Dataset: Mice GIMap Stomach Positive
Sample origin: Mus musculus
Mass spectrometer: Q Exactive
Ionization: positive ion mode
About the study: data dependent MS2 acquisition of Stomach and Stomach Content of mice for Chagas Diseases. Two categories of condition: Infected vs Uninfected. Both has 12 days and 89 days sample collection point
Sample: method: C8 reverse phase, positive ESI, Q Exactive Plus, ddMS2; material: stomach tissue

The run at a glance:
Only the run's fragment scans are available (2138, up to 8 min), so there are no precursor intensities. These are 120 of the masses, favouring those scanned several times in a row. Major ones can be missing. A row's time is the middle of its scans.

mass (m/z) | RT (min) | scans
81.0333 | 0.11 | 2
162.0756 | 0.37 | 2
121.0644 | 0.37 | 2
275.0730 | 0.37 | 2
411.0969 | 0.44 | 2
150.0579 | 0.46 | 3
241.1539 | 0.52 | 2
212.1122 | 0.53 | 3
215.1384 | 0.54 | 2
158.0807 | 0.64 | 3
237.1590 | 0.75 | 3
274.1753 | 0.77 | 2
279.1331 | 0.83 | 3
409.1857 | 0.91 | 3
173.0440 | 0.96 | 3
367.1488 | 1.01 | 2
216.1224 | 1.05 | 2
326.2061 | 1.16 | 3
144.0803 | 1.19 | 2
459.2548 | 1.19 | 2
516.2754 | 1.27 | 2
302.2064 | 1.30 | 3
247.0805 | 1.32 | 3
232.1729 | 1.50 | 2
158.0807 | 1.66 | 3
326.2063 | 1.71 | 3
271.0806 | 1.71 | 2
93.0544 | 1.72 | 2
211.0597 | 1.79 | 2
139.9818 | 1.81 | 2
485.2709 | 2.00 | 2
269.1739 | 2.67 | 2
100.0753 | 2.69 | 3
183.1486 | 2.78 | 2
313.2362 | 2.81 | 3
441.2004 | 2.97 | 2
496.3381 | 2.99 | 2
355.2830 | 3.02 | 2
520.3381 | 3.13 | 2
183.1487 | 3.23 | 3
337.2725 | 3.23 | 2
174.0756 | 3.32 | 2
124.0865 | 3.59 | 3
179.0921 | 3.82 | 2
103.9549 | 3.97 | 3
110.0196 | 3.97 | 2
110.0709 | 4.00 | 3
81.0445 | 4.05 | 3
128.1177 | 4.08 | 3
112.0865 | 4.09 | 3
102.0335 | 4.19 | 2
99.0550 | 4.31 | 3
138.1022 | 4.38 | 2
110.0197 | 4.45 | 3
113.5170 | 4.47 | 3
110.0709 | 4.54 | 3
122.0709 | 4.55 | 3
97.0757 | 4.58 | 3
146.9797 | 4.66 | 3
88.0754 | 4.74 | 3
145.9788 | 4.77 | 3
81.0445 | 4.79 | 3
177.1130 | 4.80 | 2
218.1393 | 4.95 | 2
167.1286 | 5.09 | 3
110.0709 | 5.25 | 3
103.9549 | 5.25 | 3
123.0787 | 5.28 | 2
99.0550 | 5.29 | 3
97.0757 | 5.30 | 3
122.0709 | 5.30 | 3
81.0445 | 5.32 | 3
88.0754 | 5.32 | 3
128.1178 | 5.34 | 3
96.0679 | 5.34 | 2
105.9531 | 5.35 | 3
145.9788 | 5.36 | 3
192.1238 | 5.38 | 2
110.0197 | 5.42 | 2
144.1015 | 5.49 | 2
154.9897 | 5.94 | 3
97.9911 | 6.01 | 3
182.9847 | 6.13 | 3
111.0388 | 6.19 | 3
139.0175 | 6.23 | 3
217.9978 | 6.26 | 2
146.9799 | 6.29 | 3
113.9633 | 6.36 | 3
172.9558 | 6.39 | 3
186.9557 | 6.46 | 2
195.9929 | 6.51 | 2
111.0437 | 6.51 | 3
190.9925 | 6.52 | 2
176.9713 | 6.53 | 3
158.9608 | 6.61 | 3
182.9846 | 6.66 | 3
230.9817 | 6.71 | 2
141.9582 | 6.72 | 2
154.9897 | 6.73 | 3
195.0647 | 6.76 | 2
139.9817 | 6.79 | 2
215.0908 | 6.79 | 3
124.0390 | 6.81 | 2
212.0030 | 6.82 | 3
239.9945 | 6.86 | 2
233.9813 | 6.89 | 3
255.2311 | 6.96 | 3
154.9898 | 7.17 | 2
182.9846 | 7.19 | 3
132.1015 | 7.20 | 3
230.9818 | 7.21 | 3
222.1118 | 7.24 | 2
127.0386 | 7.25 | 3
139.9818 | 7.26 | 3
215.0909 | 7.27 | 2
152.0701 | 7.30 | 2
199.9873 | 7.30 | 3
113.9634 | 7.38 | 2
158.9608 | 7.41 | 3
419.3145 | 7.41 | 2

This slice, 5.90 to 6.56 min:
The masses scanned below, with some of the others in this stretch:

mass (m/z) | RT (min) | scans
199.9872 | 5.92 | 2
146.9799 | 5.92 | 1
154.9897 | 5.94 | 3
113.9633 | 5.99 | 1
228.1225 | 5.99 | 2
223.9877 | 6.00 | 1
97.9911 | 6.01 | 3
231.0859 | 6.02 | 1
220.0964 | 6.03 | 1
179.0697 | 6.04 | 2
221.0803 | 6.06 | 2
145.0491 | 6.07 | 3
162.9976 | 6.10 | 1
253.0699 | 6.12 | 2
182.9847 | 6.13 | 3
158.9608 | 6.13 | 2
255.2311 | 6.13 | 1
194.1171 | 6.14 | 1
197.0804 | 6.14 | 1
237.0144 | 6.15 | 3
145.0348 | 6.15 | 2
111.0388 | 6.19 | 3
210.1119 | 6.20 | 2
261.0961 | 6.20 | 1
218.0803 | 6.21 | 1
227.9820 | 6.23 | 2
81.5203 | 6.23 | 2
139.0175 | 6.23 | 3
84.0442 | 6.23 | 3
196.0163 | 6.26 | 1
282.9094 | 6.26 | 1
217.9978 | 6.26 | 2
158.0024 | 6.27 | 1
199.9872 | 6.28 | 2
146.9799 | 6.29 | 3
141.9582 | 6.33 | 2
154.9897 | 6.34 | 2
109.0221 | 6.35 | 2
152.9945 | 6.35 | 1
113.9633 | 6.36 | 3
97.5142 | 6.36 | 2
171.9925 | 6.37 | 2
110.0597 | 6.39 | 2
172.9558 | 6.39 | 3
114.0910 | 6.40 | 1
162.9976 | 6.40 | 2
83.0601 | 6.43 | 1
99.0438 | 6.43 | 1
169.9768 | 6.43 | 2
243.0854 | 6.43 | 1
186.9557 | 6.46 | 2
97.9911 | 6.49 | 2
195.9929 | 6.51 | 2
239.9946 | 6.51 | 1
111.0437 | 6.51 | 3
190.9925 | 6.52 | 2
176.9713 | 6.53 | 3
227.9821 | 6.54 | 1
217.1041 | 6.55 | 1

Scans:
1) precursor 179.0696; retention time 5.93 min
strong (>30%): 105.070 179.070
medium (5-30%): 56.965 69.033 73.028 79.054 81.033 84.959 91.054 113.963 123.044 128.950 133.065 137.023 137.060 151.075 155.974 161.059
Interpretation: Fragment formulas: 161.059 C10H9O2+, 105.070 C8H9+. Composition C10H11O3+; not identified further.

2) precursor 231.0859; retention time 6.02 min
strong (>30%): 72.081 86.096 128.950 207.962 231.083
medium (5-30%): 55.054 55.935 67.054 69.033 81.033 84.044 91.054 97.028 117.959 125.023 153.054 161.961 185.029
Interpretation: Neutral losses: C6H10O5 to 69.033, C6H8O6 to 55.054. Fragments with one fitting formula: 91.054 C7H7+, 81.033 C5H5O+, 72.081 C4H10N+, 69.033 C4H5O+, 55.054 C4H7+. Possible markers: 91.054 (benzyl or tropylium). No formula scored well. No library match.

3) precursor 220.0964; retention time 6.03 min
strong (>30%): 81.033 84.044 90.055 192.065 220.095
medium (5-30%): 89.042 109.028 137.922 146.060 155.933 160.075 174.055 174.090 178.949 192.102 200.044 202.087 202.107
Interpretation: Assigned ions: 192.065 C10H10NO3+, 84.044 C4H6NO+, 81.033 C5H5O+. Best ion formula, uncertain: C12H14NO3+.

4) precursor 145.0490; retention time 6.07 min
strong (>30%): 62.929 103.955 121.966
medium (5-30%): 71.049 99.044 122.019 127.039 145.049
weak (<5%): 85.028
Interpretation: Neutral losses: CH2O2 to 99.044. Composition C6H9O4+; not identified further. Some main peaks are unassigned, so the spectrum may be mixed.

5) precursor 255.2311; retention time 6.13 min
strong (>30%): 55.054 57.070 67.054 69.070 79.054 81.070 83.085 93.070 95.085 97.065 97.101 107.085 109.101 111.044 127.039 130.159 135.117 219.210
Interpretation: Neutral losses: 2 H2O to 219.210. Peaks explained: 83.085 C6H11+, 69.070 C5H9+, 57.070 C4H9+. Composition C16H31O2+; not identified further.

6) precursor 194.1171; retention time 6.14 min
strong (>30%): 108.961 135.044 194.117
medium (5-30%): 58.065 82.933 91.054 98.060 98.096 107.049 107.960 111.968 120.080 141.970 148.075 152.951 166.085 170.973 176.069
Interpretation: Neutral losses: C2H4 to 166.085, C2H6O to 148.075, C3H9N to 135.044. Assigned product ions: 135.044 C8H7O2+, 107.049 C7H7O+. Likely formula C11H15NO2 ([M+H]+, ion C11H16NO2+).

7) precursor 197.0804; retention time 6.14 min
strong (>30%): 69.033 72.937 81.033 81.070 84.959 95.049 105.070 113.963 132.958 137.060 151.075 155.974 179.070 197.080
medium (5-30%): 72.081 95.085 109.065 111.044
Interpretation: Neutral losses: H2O to 179.070, CH2O2 to 151.075, C2H4O2 to 137.060. Fragments with one fitting formula: 151.075 C9H11O2+, 105.070 C8H9+, 95.049 C6H7O+, 81.070 C6H9+, 69.033 C4H5O+. No formula scored well. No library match.

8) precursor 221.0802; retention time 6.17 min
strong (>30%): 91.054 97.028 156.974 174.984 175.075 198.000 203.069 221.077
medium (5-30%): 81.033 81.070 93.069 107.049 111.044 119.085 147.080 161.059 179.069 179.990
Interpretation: Neutral losses: C2H2O to 179.069, CH2O2 to 175.075, C2H4O2 to 161.059, C2H2O3 to 147.080. Fragments with one fitting formula: 119.085 C9H11+, 97.028 C5H5O2+, 91.054 C7H7+, 81.070 C6H9+, 81.033 C5H5O+. Possible markers: 91.054 (benzyl or tropylium). No formula scored well. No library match.

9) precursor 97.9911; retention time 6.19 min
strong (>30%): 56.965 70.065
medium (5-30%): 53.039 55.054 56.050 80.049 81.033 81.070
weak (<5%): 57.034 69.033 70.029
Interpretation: No formula scored well. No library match.

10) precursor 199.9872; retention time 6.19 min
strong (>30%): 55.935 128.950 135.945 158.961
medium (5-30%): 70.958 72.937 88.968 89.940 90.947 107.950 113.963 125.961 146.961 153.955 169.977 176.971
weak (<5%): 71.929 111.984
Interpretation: Likely inorganic or metal-containing ion.

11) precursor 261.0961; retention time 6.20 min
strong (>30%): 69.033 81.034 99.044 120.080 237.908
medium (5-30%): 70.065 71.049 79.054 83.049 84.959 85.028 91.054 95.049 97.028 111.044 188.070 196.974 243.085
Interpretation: Neutral losses: H2O to 243.085, C6H10O5 to 99.044, C6H12O6 to 81.034. Fragments with one fitting formula: 120.080 C8H10N+, 99.044 C5H7O2+, 85.028 C4H5O2+, 81.034 C5H5O+, 69.033 C4H5O+. Possible markers: 120.080 (phenylalanine immonium). No formula scored well. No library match.

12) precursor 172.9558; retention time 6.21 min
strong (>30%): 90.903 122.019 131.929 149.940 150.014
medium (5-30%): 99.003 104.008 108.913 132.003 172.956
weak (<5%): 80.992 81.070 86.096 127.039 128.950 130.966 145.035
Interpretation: Likely inorganic or metal-containing ion.

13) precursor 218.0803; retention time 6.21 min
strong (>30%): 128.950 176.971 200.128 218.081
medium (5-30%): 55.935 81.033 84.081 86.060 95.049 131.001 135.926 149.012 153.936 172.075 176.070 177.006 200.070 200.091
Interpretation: Neutral losses: H2O to 200.070, C2H2O to 176.070, CH2O2 to 172.075. Best ion formula, uncertain: C12H12NO3+. This spectrum alone may not be enough to confirm it. Some main peaks are unassigned, so the spectrum may be mixed.

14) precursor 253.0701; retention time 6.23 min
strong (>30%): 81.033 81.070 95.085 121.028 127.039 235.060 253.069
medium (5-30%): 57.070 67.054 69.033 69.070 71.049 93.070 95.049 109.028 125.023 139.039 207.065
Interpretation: Composition C12H13O6+; not identified further.

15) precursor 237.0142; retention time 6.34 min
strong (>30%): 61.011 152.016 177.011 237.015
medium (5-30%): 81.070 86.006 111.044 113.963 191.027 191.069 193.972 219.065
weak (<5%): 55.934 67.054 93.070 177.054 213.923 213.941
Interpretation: Assigned ions: 177.011 C8H5N2OS+, 61.011 C2H5S+. Likely formula C10H8N2OS2 ([M+H]+, ion C10H9N2OS2+).
Candidates for C10H8N2OS2 [M+H]+, with the chance of each: 2-(4,5-dihydro-1,3-thiazol-2-yl)-1,3-benzothiazol-6-ol, Oc1ccc2nc(C3=NCCS3)sc2c1 (0.23) | 2-(4,5-dihydro-1,3-thiazol-2-yl)-1,2-benzothiazol-3-one, O=c1c2ccccc2sn1C1=NCCS1 (0.13) | not listed (0.64)

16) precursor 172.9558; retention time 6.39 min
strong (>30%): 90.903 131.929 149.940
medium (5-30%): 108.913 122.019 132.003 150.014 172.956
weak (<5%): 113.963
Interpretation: Likely inorganic or metal-containing ion.

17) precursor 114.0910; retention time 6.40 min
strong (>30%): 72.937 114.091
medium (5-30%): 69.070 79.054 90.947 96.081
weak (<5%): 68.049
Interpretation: Neutral losses: H2O + NH3 to 79.054. Assigned ions: 96.081 C6H10N+, 79.054 C6H7+, 69.070 C5H9+, 68.049 C4H6N+. Best ion formula, uncertain: C6H12NO+.

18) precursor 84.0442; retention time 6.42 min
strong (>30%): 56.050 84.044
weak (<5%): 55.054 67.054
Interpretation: Neutral losses: CO to 56.050. Likely formula C4H5NO ([M+H]+, ion C4H6NO+).

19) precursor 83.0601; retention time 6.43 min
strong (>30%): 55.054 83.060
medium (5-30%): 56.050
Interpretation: Neutral losses: HCN to 56.050. Likely formula C4H6N2 ([M+H]+, ion C4H7N2+).

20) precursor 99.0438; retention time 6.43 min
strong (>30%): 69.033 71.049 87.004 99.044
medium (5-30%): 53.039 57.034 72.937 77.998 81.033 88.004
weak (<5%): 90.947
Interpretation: Neutral losses: H2O to 81.033, CO to 71.049, CH2O to 69.033, CH2O2 to 53.039. Fragment formulas: 71.049 C4H7O+, 69.033 C4H5O+, 53.039 C4H5+. Best ion formula, uncertain: C5H7O2+.
Candidates, with the chance of each: 4-methylfuran-3-one, CC1=COCC1=O as [M+H]+ (0.06) | Levulinic acid, CC(=O)CCC(=O)O as [M+H-H2O]+ (0.04) | not listed (0.90)

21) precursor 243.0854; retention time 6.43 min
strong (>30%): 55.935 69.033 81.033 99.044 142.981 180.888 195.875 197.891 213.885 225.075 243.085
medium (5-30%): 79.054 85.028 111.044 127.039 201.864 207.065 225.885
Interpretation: Neutral losses: H2O to 225.075, 2 H2O to 207.065, C5H8O4 to 111.044, C6H10O5 to 81.033. Fragments with one fitting formula: 111.044 C6H7O2+, 99.044 C5H7O2+, 85.028 C4H5O2+, 81.033 C5H5O+, 69.033 C4H5O+. No formula scored well. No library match.

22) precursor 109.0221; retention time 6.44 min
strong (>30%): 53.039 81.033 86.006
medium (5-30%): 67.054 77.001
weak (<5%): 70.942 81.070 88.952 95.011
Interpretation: No formula scored well. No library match.

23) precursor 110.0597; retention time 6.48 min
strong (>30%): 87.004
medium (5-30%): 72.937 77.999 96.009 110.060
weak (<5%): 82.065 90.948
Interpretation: Best ion formula, uncertain: C6H8NO+. Some main peaks are unassigned, so the spectrum may be mixed.

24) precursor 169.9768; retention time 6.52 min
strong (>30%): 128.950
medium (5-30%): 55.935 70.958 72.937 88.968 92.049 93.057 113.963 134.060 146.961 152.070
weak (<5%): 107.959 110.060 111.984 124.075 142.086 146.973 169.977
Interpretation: Likely inorganic or metal-containing ion.

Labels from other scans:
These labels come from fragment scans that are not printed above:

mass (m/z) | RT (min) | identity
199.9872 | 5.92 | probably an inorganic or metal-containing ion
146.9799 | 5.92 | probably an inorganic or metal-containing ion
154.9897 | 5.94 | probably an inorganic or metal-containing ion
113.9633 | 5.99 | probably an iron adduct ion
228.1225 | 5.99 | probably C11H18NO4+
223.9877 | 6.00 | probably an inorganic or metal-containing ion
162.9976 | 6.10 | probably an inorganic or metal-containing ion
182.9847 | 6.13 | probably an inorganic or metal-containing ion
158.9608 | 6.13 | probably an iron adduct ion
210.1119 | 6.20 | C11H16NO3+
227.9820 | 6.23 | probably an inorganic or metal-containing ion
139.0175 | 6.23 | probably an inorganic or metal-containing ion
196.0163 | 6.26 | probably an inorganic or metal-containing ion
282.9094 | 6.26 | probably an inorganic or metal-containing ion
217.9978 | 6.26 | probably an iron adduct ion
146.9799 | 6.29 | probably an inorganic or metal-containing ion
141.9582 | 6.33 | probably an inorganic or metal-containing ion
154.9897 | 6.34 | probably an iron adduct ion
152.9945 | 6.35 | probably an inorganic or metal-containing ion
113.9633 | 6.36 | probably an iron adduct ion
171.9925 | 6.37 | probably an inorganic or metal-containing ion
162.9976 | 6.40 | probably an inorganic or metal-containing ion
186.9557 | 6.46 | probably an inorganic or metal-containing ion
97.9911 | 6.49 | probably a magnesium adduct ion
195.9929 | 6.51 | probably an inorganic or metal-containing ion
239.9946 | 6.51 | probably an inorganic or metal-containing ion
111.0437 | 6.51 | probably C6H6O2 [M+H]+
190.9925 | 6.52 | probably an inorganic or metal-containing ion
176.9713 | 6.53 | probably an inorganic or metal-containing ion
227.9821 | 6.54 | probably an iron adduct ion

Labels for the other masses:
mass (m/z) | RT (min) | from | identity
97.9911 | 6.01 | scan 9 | not assigned
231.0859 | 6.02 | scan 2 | not assigned
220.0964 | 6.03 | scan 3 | tentatively C12H14NO3+
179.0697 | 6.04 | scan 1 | C10H11O3+
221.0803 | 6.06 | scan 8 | not assigned
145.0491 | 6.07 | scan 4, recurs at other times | probably C6H9O4+ (the spectrum may be mixed) (perhaps background, or a peak's tail)
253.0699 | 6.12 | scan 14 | C12H13O6+
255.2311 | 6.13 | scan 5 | C16H31O2+
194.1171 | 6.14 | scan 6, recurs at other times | probably C11H15NO2 [M+H]+ (perhaps background, or a peak's tail)
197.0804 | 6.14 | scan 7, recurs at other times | not assigned (perhaps background, or a peak's tail)
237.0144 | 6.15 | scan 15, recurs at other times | probably C10H8N2OS2 [M+H]+ (perhaps background, or a peak's tail)
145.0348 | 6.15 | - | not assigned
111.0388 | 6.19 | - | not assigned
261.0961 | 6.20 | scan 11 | not assigned
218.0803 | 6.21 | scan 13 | tentatively C12H12NO3+ (the spectrum may be mixed)
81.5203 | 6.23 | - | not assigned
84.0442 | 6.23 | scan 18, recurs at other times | probably C4H5NO [M+H]+ (perhaps background, or a peak's tail)
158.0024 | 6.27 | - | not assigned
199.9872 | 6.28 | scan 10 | probably an inorganic or metal-containing ion
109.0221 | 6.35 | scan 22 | not assigned
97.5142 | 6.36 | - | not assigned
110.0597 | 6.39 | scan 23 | tentatively C6H8NO+ (the spectrum may be mixed)
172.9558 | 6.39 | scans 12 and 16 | probably an inorganic or metal-containing ion
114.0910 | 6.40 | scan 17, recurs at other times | tentatively C6H12NO+ (perhaps background, or a peak's tail)
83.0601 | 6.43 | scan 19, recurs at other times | probably C4H6N2 [M+H]+ (perhaps background, or a peak's tail)
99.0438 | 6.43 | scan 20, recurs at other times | tentatively C5H7O2+ (perhaps background, or a peak's tail)
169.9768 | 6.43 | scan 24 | probably an inorganic or metal-containing ion
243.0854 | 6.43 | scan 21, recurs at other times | not assigned (perhaps background, or a peak's tail)
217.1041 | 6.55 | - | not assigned